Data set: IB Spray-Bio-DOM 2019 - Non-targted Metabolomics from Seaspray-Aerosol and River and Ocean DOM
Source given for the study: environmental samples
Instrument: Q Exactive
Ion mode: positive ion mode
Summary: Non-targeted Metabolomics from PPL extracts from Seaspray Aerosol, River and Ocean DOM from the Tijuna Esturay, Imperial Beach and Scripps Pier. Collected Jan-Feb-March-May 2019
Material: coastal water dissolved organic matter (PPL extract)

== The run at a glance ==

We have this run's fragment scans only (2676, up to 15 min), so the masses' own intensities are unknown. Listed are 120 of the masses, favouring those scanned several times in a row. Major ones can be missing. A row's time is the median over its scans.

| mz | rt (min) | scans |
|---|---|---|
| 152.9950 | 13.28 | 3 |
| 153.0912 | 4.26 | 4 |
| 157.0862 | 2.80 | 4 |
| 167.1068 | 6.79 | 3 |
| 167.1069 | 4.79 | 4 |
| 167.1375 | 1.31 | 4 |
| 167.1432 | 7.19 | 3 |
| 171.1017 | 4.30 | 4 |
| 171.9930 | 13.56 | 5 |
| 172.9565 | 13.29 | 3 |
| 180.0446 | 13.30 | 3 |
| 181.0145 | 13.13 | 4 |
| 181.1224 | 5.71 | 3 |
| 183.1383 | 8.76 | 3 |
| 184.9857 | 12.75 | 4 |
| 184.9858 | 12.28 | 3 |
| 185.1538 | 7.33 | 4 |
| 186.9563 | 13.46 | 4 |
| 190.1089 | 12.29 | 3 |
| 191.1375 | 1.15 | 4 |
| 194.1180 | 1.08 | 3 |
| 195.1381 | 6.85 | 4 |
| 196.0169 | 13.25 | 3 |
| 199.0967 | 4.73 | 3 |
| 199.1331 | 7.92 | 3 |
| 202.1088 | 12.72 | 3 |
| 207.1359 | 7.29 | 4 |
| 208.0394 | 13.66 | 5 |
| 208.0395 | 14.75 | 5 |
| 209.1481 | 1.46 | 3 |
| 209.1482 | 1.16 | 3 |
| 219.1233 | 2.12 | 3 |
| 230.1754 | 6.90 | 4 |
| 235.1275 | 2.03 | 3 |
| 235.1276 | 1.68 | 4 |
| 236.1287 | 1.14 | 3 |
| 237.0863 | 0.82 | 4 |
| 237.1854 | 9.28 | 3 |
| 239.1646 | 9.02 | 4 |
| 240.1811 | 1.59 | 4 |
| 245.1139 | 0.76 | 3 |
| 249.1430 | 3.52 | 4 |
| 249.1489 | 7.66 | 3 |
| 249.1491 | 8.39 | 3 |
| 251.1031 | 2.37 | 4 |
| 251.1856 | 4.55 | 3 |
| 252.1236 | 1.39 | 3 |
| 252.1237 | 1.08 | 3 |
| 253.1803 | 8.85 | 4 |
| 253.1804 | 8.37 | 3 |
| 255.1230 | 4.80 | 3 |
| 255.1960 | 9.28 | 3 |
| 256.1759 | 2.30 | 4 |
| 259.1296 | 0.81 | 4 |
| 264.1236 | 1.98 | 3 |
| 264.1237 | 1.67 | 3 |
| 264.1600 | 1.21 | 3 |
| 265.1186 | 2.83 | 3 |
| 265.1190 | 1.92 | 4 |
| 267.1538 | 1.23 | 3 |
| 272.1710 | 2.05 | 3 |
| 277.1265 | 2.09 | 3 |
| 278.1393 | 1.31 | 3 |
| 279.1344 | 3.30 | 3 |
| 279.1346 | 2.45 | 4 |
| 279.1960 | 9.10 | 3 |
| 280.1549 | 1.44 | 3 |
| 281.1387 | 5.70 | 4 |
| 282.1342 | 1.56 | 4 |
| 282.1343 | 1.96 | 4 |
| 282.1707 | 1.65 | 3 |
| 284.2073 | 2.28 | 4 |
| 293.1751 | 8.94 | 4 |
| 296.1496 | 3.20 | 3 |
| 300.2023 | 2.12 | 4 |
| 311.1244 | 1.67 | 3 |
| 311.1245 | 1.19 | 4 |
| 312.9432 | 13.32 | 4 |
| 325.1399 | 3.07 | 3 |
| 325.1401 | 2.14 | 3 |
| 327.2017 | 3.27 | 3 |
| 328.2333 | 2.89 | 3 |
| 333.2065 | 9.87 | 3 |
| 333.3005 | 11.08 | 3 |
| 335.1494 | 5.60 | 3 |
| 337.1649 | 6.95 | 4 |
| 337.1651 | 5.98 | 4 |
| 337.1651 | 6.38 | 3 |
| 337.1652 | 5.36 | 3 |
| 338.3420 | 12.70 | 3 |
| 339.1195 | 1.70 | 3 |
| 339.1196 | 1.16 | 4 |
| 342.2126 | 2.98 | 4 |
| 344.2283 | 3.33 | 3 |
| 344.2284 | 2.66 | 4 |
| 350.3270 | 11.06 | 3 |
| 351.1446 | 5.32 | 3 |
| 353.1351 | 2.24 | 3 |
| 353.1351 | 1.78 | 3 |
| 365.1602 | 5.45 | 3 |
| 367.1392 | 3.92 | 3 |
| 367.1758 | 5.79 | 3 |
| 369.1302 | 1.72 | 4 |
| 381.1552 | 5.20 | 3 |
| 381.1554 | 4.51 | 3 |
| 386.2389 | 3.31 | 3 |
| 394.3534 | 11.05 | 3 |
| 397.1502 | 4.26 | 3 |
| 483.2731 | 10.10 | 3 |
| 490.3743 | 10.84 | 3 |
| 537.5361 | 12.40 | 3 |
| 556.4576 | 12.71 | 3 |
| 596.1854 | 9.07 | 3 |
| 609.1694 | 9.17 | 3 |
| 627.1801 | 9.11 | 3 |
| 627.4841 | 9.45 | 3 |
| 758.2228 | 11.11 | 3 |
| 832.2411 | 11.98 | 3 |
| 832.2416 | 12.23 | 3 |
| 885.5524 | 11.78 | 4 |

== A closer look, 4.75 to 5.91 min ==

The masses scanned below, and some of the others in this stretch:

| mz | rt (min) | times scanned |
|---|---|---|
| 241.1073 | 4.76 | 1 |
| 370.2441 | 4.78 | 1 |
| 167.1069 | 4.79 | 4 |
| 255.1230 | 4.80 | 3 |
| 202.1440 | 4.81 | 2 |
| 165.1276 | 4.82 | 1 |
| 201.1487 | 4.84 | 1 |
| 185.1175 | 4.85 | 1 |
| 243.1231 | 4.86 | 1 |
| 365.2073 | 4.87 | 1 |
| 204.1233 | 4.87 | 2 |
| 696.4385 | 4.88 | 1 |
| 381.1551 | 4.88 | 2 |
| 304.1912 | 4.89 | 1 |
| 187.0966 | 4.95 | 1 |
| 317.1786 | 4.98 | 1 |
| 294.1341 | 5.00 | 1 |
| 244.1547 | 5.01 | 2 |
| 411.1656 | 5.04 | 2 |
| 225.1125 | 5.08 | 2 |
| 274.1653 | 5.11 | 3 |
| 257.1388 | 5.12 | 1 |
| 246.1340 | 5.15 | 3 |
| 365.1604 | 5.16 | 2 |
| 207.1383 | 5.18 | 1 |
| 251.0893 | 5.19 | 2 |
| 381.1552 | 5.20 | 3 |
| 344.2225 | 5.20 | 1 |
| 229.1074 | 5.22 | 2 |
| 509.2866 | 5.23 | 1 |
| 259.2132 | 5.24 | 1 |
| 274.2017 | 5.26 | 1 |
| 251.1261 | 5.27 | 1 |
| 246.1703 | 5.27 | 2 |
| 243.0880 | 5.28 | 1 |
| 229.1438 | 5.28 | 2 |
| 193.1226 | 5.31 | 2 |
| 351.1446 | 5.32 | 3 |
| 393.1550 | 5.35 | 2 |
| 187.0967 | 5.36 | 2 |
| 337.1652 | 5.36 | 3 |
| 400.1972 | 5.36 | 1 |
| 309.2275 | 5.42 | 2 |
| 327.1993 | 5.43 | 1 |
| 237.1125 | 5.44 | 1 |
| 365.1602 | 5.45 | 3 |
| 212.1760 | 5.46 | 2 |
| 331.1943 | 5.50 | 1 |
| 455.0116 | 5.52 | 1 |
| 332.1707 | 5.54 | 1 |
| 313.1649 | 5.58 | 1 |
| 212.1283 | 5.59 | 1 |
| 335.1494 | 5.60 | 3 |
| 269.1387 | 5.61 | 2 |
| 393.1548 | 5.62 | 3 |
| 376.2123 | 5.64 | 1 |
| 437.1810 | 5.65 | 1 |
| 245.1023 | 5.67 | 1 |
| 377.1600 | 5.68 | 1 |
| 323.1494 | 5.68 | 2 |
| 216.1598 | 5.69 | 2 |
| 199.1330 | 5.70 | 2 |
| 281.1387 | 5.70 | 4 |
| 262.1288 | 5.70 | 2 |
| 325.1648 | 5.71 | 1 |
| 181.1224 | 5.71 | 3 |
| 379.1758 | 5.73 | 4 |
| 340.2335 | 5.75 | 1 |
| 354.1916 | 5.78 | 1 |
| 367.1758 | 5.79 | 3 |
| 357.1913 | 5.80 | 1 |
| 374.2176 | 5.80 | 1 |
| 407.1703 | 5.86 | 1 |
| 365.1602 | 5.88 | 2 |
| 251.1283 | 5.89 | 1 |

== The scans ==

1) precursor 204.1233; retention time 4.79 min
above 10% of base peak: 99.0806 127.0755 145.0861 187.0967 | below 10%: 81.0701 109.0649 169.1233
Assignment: Composition C9H18NO4+; not identified further.
Annotated peaks:
  99.0806 C6H11O+
  109.0649 C7H9O+
  127.0755 C7H11O2+ (C2H7NO2 lost)
  145.0861 C7H13O3+ (C2H5NO lost)
  187.0967 C9H15O4+ (NH3 lost)

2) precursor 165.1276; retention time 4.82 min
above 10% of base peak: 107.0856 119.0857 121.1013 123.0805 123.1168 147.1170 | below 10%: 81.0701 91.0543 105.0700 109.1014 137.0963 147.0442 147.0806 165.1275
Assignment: Composition C11H17O+; not identified further.
Annotated peaks:
  105.0700 C8H9+ (C3H8O lost)
  107.0856 C8H11+ (C3H6O lost)
  119.0857 C9H11+ (C2H6O lost)
  123.1168 C9H15+ (C2H2O lost)
  137.0963 C9H13O+ (C2H4 lost)
  147.1170 C11H15+ (H2O lost)
  165.1275 C11H17O+ (precursor)

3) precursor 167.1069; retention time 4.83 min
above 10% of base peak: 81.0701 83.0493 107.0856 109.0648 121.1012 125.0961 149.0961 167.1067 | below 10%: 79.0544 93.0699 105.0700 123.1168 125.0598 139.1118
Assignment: Composition C10H15O2+; not identified further. May be an in-source fragment.
Annotated peaks:
  79.0544 C6H7+ (C4H8O2 lost)
  81.0701 C6H9+ (C4H6O2 lost)
  83.0493 C5H7O+ (C5H8O lost)
  93.0699 C7H9+ (C3H6O2 lost)
  105.0700 C8H9+ (C2H6O2 lost)
  107.0856 C8H11+ (C2H4O2 lost)
  109.0648 C7H9O+ (C3H6O lost)
  123.1168 C9H15+ (CO2 lost)
  125.0598 C7H9O2+ (C3H6 lost)
  125.0961 C8H13O+ (C2H2O lost)
  139.1118 C9H15O+ (CO lost)
  149.0961 C10H13O+ (H2O lost)
  167.1067 C10H15O2+ (precursor)

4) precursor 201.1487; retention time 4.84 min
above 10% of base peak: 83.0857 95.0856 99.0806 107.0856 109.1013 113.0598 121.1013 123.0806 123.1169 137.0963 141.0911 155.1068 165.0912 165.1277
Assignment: Ion C11H21O3+, likely [M+H]+ of C11H20O3; structure open.
Annotated peaks:
  83.0857 C6H11+
  95.0856 C7H11+
  99.0806 C6H11O+
  107.0856 C8H11+
  109.1013 C8H13+ (C3H8O3 lost)
  113.0598 C6H9O2+ (C5H12O lost)
  123.1169 C9H15+ (C2H6O3 lost)
  137.0963 C9H13O+
  141.0911 C8H13O2+ (C3H8O lost)
  155.1068 C9H15O2+ (C2H6O lost)
  165.1277 C11H17O+ (2 H2O lost)

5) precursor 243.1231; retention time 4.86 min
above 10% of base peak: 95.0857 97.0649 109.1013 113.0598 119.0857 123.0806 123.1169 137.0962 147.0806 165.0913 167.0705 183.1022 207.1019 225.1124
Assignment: Ion C12H19O5+, likely [M+H]+ of C12H18O5; structure open.
Annotated peaks:
  95.0857 C7H11+
  97.0649 C6H9O+
  109.1013 C8H13+
  113.0598 C6H9O2+
  119.0857 C9H11+
  123.1169 C9H15+
  137.0962 C9H13O+
  147.0806 C10H11O+
  165.0913 C10H13O2+ (C2H6O3 lost)
  167.0705 C9H11O3+ (C3H8O2 lost)
  183.1022 C10H15O3+ (C2H4O2 lost)
  207.1019 C12H15O3+ (2 H2O lost)
  225.1124 C12H17O4+ (H2O lost)

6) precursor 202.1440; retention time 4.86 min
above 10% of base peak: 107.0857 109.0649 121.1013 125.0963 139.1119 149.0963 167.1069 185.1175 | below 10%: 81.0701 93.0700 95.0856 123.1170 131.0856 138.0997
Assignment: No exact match. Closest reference: gamma-Octanolactone, CCCCC1CCC(=O)O1 ([M+NH4]+ 160.1332), shifted by +42.0106 (+C2H2O). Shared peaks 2, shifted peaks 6. Likely C10H16O3, observed as [M+NH4]+. The formula is firmer than the structure.
Annotated peaks:
  81.0701 C6H9+
  107.0857 C8H11+
  109.0649 C7H9O+
  125.0963 C8H13O+ (C2H7NO2 lost)
  139.1119 C9H15O+ (CH5NO2 lost)
  149.0963 C10H13O+ (2 H2O + NH3 lost)
  167.1069 C10H15O2+ (H2O + NH3 lost)
  185.1175 C10H17O3+ (NH3 lost)

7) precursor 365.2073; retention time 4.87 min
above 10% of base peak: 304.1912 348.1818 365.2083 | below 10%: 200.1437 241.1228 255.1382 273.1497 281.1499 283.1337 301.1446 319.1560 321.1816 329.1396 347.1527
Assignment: Level 4: C19H29N2O5+.
Annotated peaks:
  200.1437 C14H18N+
  241.1228 C16H17O2+
  255.1382 C17H19O2+
  273.1497 C17H21O3+ (C2H8N2O2 lost)
  281.1499 C14H21N2O4+ (C5H8O lost)
  283.1337 C18H19O3+
  301.1446 C18H21O4+
  304.1912 C18H26NO3+ (CH3NO2 lost)
  321.1816 C17H25N2O4+ (C2H4O lost)
  348.1818 C19H26NO5+ (NH3 lost)
  365.2083 C19H29N2O5+ (precursor)

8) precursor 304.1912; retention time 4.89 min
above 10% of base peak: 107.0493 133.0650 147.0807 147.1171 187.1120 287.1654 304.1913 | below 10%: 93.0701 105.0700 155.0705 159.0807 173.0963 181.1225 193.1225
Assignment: Composition C18H26NO3+; not identified further.
Annotated peaks:
  93.0701 C7H9+
  105.0700 C8H9+
  107.0493 C7H7O+
  133.0650 C9H9O+
  147.0807 C10H11O+
  147.1171 C11H15+
  155.0705 C8H11O3+
  159.0807 C11H11O+
  173.0963 C12H13O+
  181.1225 C11H17O2+
  187.1120 C13H15O+
  193.1225 C12H17O2+
  287.1654 C18H23O3+ (NH3 lost)
  304.1913 C18H26NO3+ (precursor)

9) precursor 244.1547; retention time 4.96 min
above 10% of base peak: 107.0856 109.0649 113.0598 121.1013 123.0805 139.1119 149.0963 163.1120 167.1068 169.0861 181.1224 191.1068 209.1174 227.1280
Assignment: Composition C12H22NO4+; not identified further.
Annotated peaks:
  107.0856 C8H11+
  109.0649 C7H9O+
  113.0598 C6H9O2+
  139.1119 C9H15O+
  149.0963 C10H13O+
  163.1120 C11H15O+
  167.1068 C10H15O2+ (C2H7NO2 lost)
  169.0861 C9H13O3+ (C3H9NO lost)
  181.1224 C11H17O2+ (CH5NO2 lost)
  191.1068 C12H15O2+ (2 H2O + NH3 lost)
  209.1174 C12H17O3+ (H2O + NH3 lost)
  227.1280 C12H19O4+ (NH3 lost)

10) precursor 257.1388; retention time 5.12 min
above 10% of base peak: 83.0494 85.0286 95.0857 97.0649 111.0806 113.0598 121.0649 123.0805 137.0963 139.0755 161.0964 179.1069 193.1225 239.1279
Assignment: Composition C13H21O5+; not identified further.
Annotated peaks:
  83.0494 C5H7O+
  85.0286 C4H5O2+
  95.0857 C7H11+
  97.0649 C6H9O+
  111.0806 C7H11O+
  113.0598 C6H9O2+
  121.0649 C8H9O+
  137.0963 C9H13O+
  139.0755 C8H11O2+
  161.0964 C11H13O+
  179.1069 C11H15O2+ (C2H6O3 lost)
  193.1225 C12H17O2+ (CH2O2 + H2O lost)
  239.1279 C13H19O4+ (H2O lost)

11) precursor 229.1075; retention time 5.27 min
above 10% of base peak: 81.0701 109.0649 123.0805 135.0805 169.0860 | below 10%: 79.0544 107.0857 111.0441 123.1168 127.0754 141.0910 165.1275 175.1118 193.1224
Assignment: Ion C11H17O5+, likely [M+H]+ of C11H16O5; structure open.
Annotated peaks:
  81.0701 C6H9+
  107.0857 C8H11+
  109.0649 C7H9O+
  111.0441 C6H7O2+
  123.1168 C9H15+
  127.0754 C7H11O2+
  135.0805 C9H11O+ (C2H6O4 lost)
  141.0910 C8H13O2+ (C3H4O3 lost)
  169.0860 C9H13O3+ (C2H4O2 lost)

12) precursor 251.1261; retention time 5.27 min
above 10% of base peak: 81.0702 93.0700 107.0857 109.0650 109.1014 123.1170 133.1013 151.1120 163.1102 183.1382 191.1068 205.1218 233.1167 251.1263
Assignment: Composition C12H20NaO4+; not identified further. Another ion of the same compound would help confirm this.
Annotated peaks:
  81.0702 C6H9+
  93.0700 C7H9+
  107.0857 C8H11+
  109.0650 C7H9O+
  109.1014 C8H13+
  123.1170 C9H15+
  133.1013 C10H13+
  151.1120 C10H15O+
  163.1102 C9H16NaO+ (C3H4O3 lost)
  183.1382 C11H19O2+ (CHNaO2 lost)
  191.1068 C12H15O2+
  251.1263 C12H20NaO4+ (precursor)

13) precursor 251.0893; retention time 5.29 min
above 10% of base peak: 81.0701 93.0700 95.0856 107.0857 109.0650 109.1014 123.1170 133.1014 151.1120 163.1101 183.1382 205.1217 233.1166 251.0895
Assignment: Appears at about the same time as scan 11, and together they fit one molecule, C11H16O5, as [M+H]+ there and [M+Na]+ here. The ion is then C11H16NaO5+.
Annotated peaks:
  81.0701 C6H9+
  93.0700 C7H9+
  95.0856 C7H11+
  107.0857 C8H11+
  109.0650 C7H9O+
  109.1014 C8H13+
  123.1170 C9H15+
  133.1014 C10H13+
  163.1101 C9H16NaO+ (C2O4 lost)
  251.0895 C11H16NaO5+ (precursor)

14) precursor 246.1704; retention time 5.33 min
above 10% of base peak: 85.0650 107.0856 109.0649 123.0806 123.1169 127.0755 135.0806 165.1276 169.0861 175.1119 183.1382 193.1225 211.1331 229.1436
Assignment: Composition C12H24NO4+; not identified further.
Annotated peaks:
  85.0650 C5H9O+
  107.0856 C8H11+
  109.0649 C7H9O+
  123.1169 C9H15+
  127.0755 C7H11O2+
  135.0806 C9H11O+
  165.1276 C11H17O+
  169.0861 C9H13O3+
  175.1119 C12H15O+
  183.1382 C11H19O2+ (CH5NO2 lost)
  193.1225 C12H17O2+ (2 H2O + NH3 lost)
  211.1331 C12H19O3+ (H2O + NH3 lost)
  229.1436 C12H21O4+ (NH3 lost)

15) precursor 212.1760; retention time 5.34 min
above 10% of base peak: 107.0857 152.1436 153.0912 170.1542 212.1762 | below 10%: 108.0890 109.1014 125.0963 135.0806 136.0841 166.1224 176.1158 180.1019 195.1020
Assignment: Tentative composition C11H22N3O+.
Annotated peaks:
  107.0857 C8H11+
  109.1014 C8H13+
  125.0963 C8H13O+ (C3H9N3 lost)
  152.1436 C10H18N+ (CH4N2O lost)
  170.1542 C10H20NO+ (CH2N2 lost)
  212.1762 C11H22N3O+ (precursor)

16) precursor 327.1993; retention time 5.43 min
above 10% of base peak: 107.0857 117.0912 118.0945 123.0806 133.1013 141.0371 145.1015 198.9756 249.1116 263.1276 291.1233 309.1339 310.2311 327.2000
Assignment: Composition C18H31O3S+; not identified further. This scan alone may not settle the call.
Annotated peaks:
  107.0857 C8H11+
  117.0912 C6H13O2+
  133.1013 C10H13+
  141.0371 C7H9OS+
  145.1015 C11H13+
  327.2000 C18H31O3S+ (precursor)

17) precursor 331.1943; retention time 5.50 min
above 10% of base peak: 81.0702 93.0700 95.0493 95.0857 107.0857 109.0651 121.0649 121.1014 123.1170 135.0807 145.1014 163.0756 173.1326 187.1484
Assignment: Candidate ion formulas, none certain: C17H31O4S+ 0.64. Top candidate: [M+H]+ of C17H30O4S. Assuming C17H31O4S+: peaks explained: 187.1484 C14H19+, 173.1326 C13H17+, 163.0756 C10H11O2+, 145.1014 C11H13+, 135.0807 C9H11O+, 123.1170 C9H15+, 121.0649 C8H9O+, 109.0651 C7H9O+, 107.0857 C8H11+, 95.0857 C7H11+, 95.0493 C6H7O+, 93.0700 C7H9+, 81.0702 C6H9+.

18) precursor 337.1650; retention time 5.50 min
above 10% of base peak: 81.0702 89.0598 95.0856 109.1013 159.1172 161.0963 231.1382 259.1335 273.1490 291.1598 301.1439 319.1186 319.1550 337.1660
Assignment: Tentatively Dihydrotetrodecamycin, CC1OC(=O)C2=C1OC1C(O)C3(O)CCCCC3C(C)(C2=O)C1C or a related isomer (C18H24O6, [M+H]+).
Chance of each structure for C18H24O6 [M+H]+:
  Dihydrotetrodecamycin, CC1OC(=O)C2=C1OC1C(O)C3(O)CCCCC3C(C)(C2=O)C1C (0.50)
  CCCC1C2=C(CCC3=C(CC1CC)C(=O)OC3O)C(O)OC2=O (0.07)
  CC1C2OC(=O)C3C(=O)C(C)(O)OC2C2CCCCC2C1(C)C3=O (0.06)
  2-[3,5-bis(carboxymethyl)-2,4,6-triethylphenyl]acetic acid, CCc1c(CC(=O)O)c(CC)c(CC(=O)O)c(CC)c1CC(=O)O (0.04)
  other (0.33)
Annotated peaks:
  81.0702 C6H9+
  89.0598 C4H9O2+
  95.0856 C7H11+
  109.1013 C8H13+
  159.1172 C12H15+
  161.0963 C11H13O+
  231.1382 C15H19O2+
  259.1335 C16H19O3+ (C2H6O3 lost)
  273.1490 C17H21O3+ (CH2O2 + H2O lost)
  291.1598 C17H23O4+ (CH2O2 lost)
  301.1439 C18H21O4+ (2 H2O lost)
  319.1550 C18H23O5+ (H2O lost)
  337.1660 C18H25O6+ (precursor)

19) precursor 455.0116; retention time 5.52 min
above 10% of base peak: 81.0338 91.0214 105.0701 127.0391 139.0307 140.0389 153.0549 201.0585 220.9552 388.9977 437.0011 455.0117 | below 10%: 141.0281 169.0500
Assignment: Neutral losses: H2O to 437.0011. Small ions: 169.0500 C8H9O4+, 153.0549 C8H9O3+, 127.0391 C6H7O3+, 105.0701 C8H9+, 81.0338 C5H5O+.

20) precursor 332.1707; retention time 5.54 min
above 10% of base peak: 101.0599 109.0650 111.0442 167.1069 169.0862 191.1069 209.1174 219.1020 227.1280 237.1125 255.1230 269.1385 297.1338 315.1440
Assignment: Ion C15H26NO7+, likely [M+NH4]+ of C15H22O7; structure open.
Annotated peaks:
  101.0599 C5H9O2+
  109.0650 C7H9O+
  111.0442 C6H7O2+
  167.1069 C10H15O2+
  169.0862 C9H13O3+
  191.1069 C12H15O2+
  209.1174 C12H17O3+
  219.1020 C13H15O3+
  227.1280 C12H19O4+
  237.1125 C13H17O4+
  255.1230 C13H19O5+ (C2H7NO2 lost)
  269.1385 C14H21O5+ (CH5NO2 lost)
  297.1338 C15H21O6+ (H2O + NH3 lost)
  315.1440 C15H23O7+ (NH3 lost)

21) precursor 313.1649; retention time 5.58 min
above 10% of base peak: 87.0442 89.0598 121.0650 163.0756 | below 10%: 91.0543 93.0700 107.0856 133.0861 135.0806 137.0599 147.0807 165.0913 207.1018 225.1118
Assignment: Ion C16H25O6+, likely [M+H]+ of C16H24O6; structure open.
Annotated peaks:
  87.0442 C4H7O2+
  89.0598 C4H9O2+
  91.0543 C7H7+
  93.0700 C7H9+
  107.0856 C8H11+
  121.0650 C8H9O+
  135.0806 C9H11O+
  137.0599 C8H9O2+
  163.0756 C10H11O2+
  165.0913 C10H13O2+
  207.1018 C12H15O3+
  225.1118 C12H17O4+ (C4H8O2 lost)

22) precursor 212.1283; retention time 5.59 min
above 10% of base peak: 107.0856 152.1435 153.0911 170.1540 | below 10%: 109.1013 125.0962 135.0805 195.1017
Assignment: Tentative composition C11H18NO3+.
Annotated peaks:
  107.0856 C8H11+
  109.1013 C8H13+
  125.0962 C8H13O+ (C3H5NO2 lost)
  153.0911 C9H13O2+ (C2H5NO lost)
  195.1017 C11H15O3+ (NH3 lost)

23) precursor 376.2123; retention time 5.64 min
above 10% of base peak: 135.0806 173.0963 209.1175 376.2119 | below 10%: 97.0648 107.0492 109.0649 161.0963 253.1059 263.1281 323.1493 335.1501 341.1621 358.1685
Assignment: [M+NH4]+ of C21H26O5. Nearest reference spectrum Bisphenol A (2,3-dihydroxypropyl) glycidyl ether, C(O)(CO)COc1ccc(C(C)(C)c2ccc(OCC3CO3)cc2)cc1; the fit is partial, so an isomer is as likely.
Annotated peaks:
  107.0492 C7H7O+
  135.0806 C9H11O+
  161.0963 C11H13O+
  173.0963 C12H13O+
  209.1175 C12H17O3+
  376.2119 C21H30NO5+ (precursor)

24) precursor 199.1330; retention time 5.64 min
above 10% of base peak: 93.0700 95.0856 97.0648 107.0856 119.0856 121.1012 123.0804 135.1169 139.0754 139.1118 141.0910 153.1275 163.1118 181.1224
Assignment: Composition C11H19O3+; not identified further.
Annotated peaks:
  93.0700 C7H9+
  95.0856 C7H11+
  97.0648 C6H9O+
  107.0856 C8H11+ (C3H8O3 lost)
  119.0856 C9H11+
  135.1169 C10H15+ (CH2O2 + H2O lost)
  139.0754 C8H11O2+ (C3H8O lost)
  139.1118 C9H15O+ (C2H4O2 lost)
  141.0910 C8H13O2+ (C3H6O lost)
  153.1275 C10H17O+ (CH2O2 lost)
  163.1118 C11H15O+ (2 H2O lost)
  181.1224 C11H17O2+ (H2O lost)

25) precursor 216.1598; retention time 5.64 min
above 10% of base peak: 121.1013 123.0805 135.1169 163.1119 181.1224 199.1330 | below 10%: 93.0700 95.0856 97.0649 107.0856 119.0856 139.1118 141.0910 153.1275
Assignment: Ion C11H22NO3+, likely [M+NH4]+ of C11H18O3; structure open.
Chance of each structure for C11H18O3 [M+NH4]+:
  5-(6-oxoheptyl)oxolan-2-one, CC(=O)CCCCCC1CCC(=O)O1 (0.30)
  undecane-2,5,10-trione, CC(=O)CCCCC(=O)CCC(C)=O (0.12)
  CC(=O)CCCCC1OC(=O)CC1C (in silico) (0.04)
  other (0.54)
Annotated peaks:
  95.0856 C7H11+
  119.0856 C9H11+
  135.1169 C10H15+
  139.1118 C9H15O+ (C2H7NO2 lost)
  141.0910 C8H13O2+ (C3H9NO lost)
  153.1275 C10H17O+ (CH5NO2 lost)
  163.1119 C11H15O+ (2 H2O + NH3 lost)
  181.1224 C11H17O2+ (H2O + NH3 lost)
  199.1330 C11H19O3+ (NH3 lost)

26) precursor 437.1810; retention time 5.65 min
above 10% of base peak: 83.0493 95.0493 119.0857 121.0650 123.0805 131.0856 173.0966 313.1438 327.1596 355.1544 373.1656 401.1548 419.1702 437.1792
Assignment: Ion C22H29O9+, likely [M+H]+ of C22H28O9; structure open.
Annotated peaks:
  83.0493 C5H7O+
  95.0493 C6H7O+
  119.0857 C9H11+
  121.0650 C8H9O+
  131.0856 C10H11+
  173.0966 C12H13O+
  313.1438 C19H21O4+
  327.1596 C20H23O4+
  355.1544 C21H23O5+
  373.1656 C21H25O6+ (CH2O2 + H2O lost)
  419.1702 C22H27O8+ (H2O lost)
  437.1792 C22H29O9+ (precursor)

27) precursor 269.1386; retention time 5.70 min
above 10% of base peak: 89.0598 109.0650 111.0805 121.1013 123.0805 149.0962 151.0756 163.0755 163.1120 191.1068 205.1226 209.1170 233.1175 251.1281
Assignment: Composition C14H21O5+; not identified further.
Annotated peaks:
  89.0598 C4H9O2+
  109.0650 C7H9O+
  111.0805 C7H11O+
  149.0962 C10H13O+
  151.0756 C9H11O2+
  163.0755 C10H11O2+
  163.1120 C11H15O+
  191.1068 C12H15O2+ (C2H6O3 lost)
  205.1226 C13H17O2+ (CH2O2 + H2O lost)
  209.1170 C12H17O3+ (C2H4O2 lost)
  233.1175 C14H17O3+ (2 H2O lost)
  251.1281 C14H19O4+ (H2O lost)

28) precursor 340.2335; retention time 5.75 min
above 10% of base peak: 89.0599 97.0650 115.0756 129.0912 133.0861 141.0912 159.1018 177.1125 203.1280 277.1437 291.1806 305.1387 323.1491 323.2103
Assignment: Ion C15H34NO7+, likely [M+NH4]+ of C15H30O7; structure open.
Annotated peaks:
  89.0599 C4H9O2+
  97.0650 C6H9O+
  115.0756 C6H11O2+
  129.0912 C7H13O2+
  133.0861 C6H13O3+
  141.0912 C8H13O2+
  159.1018 C8H15O3+
  177.1125 C8H17O4+
  291.1806 C14H27O6+

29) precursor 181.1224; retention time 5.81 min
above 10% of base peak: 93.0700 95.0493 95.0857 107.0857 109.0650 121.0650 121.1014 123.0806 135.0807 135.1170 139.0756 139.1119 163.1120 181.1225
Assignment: Elutes with scan 25, and the two masses fit one molecule, C11H18O3, as [M+NH4]+ there and [M+H-H2O]+ here. That would make the ion C11H17O2+.
Annotated peaks:
  93.0700 C7H9+ (C4H8O2 lost)
  95.0493 C6H7O+ (C5H10O lost)
  95.0857 C7H11+ (C4H6O2 lost)
  107.0857 C8H11+ (C3H6O2 lost)
  109.0650 C7H9O+ (C4H8O lost)
  121.0650 C8H9O+ (C3H8O lost)
  135.0807 C9H11O+ (C2H6O lost)
  135.1170 C10H15+ (CH2O2 lost)
  139.0756 C8H11O2+ (C3H6 lost)
  139.1119 C9H15O+ (C2H2O lost)
  163.1120 C11H15O+ (H2O lost)
  181.1225 C11H17O2+ (precursor)

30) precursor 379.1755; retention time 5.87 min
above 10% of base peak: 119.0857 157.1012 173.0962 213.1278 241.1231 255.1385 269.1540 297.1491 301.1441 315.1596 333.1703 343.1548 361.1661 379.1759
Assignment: Ion C20H27O7+, likely [M+H]+ of C20H26O7; structure open.
Annotated peaks:
  119.0857 C9H11+
  157.1012 C12H13+
  173.0962 C12H13O+
  213.1278 C15H17O+
  241.1231 C16H17O2+
  255.1385 C17H19O2+
  269.1540 C18H21O2+
  297.1491 C19H21O3+
  301.1441 C18H21O4+ (C2H6O3 lost)
  315.1596 C19H23O4+ (CH2O2 + H2O lost)
  333.1703 C19H25O5+ (CH2O2 lost)
  343.1548 C20H23O5+ (2 H2O lost)
  361.1661 C20H25O6+ (H2O lost)
  379.1759 C20H27O7+ (precursor)

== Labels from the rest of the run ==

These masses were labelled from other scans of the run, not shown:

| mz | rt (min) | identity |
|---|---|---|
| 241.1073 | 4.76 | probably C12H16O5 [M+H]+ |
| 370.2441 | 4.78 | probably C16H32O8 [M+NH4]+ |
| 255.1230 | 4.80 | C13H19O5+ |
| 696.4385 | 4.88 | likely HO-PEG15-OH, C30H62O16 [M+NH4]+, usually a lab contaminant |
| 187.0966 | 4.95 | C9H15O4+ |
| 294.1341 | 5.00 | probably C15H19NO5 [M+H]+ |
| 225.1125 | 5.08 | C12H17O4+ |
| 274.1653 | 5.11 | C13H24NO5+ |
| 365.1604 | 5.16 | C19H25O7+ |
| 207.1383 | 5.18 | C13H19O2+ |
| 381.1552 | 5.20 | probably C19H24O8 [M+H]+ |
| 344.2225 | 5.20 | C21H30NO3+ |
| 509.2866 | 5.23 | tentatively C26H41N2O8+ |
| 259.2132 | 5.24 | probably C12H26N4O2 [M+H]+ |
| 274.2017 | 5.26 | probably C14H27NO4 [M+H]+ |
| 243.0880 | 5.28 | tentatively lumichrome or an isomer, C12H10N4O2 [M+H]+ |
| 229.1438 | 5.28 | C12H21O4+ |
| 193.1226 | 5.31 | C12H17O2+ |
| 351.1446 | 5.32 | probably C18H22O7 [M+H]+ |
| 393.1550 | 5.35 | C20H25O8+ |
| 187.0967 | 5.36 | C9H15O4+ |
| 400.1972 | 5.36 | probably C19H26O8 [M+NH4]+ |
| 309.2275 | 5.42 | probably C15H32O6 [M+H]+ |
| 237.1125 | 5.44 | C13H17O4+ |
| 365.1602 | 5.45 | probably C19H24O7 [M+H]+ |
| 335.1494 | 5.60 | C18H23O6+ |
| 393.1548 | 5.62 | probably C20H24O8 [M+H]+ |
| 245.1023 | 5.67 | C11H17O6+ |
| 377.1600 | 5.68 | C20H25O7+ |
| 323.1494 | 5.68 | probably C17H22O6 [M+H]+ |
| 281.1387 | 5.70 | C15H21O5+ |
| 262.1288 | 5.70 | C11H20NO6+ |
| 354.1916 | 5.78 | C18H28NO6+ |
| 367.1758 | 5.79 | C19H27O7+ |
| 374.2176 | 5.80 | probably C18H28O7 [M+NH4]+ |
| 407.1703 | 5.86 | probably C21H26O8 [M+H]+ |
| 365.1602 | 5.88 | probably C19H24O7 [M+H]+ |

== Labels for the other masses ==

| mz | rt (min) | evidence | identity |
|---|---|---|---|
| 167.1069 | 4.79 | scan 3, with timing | probably [M+H-H2O]+ of the molecule that gives 202.1440 (C10H16O3) |
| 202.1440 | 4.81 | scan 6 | probably C10H16O3 [M+NH4]+ |
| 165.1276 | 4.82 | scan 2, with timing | probably [M+H-2H2O]+ of the molecule that gives 201.1487 (C11H20O3) |
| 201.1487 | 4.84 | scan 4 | probably C11H20O3 [M+H]+ |
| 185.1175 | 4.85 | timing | probably [M+H]+ of the molecule that gives 202.1440 (C10H16O3) |
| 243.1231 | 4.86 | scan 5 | probably C12H18O5 [M+H]+ |
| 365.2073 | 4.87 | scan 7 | C19H29N2O5+ |
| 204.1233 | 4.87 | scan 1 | C9H18NO4+ |
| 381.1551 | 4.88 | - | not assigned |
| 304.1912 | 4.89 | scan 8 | C18H26NO3+ |
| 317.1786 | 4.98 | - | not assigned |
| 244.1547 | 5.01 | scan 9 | C12H22NO4+ |
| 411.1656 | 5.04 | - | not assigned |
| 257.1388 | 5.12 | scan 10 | C13H21O5+ |
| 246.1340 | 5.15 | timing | probably [M+NH4]+ of the molecule that gives 229.1074 (C11H16O5) |
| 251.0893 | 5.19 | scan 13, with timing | probably [M+Na]+ of the molecule that gives 229.1074 (C11H16O5) |
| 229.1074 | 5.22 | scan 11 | probably C11H16O5 [M+H]+ |
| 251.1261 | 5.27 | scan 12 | probably C12H20NaO4+ |
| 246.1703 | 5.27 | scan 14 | C12H24NO4+ |
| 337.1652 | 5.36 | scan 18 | tentatively Dihydrotetrodecamycin or an isomer, C18H24O6 [M+H]+ |
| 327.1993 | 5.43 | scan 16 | probably C18H31O3S+ |
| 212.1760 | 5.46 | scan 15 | tentatively C11H22N3O+ |
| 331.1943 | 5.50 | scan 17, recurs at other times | not assigned (perhaps background, or a peak's tail) |
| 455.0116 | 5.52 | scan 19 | not assigned |
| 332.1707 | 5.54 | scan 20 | probably C15H22O7 [M+NH4]+ |
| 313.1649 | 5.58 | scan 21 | probably C16H24O6 [M+H]+ |
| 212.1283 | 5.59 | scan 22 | tentatively C11H18NO3+ |
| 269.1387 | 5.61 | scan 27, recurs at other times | C14H21O5+ (perhaps background, or a peak's tail) |
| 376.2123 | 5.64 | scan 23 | tentatively Bisphenol A (2,3-dihydroxypropyl) glycidyl ether or an isomer, C21H26O5 [M+NH4]+, usually a lab contaminant |
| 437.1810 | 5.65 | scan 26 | probably C22H28O9 [M+H]+ |
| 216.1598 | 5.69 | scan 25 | probably C11H18O3 [M+NH4]+ |
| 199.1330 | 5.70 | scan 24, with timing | probably [M+H]+ of the molecule that gives 216.1598 (C11H18O3) |
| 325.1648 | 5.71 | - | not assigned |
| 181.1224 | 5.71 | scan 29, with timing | probably [M+H-H2O]+ of the molecule that gives 216.1598 (C11H18O3) |
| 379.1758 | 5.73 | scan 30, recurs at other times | probably C20H26O7 [M+H]+ (perhaps background, or a peak's tail) |
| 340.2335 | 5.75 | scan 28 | probably C15H30O7 [M+NH4]+ |
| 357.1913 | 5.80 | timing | probably [M+H]+ of the molecule that gives 374.2176 (C18H28O7) |
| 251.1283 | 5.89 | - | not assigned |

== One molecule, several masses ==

- At 4.81 min, 3 masses probably come from one molecule, C10H16O3: 202.1440 [M+NH4]+, 185.1175 [M+H]+ and 167.1069 [M+H-H2O]+.
- At 4.84 min, 2 masses probably come from one molecule, C11H20O3: 201.1487 [M+H]+ and 165.1276 [M+H-2H2O]+.
- At 5.22 min, 3 masses probably come from one molecule, C11H16O5: 229.1074 [M+H]+, 251.0893 [M+Na]+ and 246.1340 [M+NH4]+.
- At 5.69 min, 3 masses probably come from one molecule, C11H18O3: 216.1598 [M+NH4]+, 199.1330 [M+H]+ and 181.1224 [M+H-H2O]+.
- At 5.80 min, 2 masses probably come from one molecule, C18H28O7: 374.2176 [M+NH4]+ and 357.1913 [M+H]+.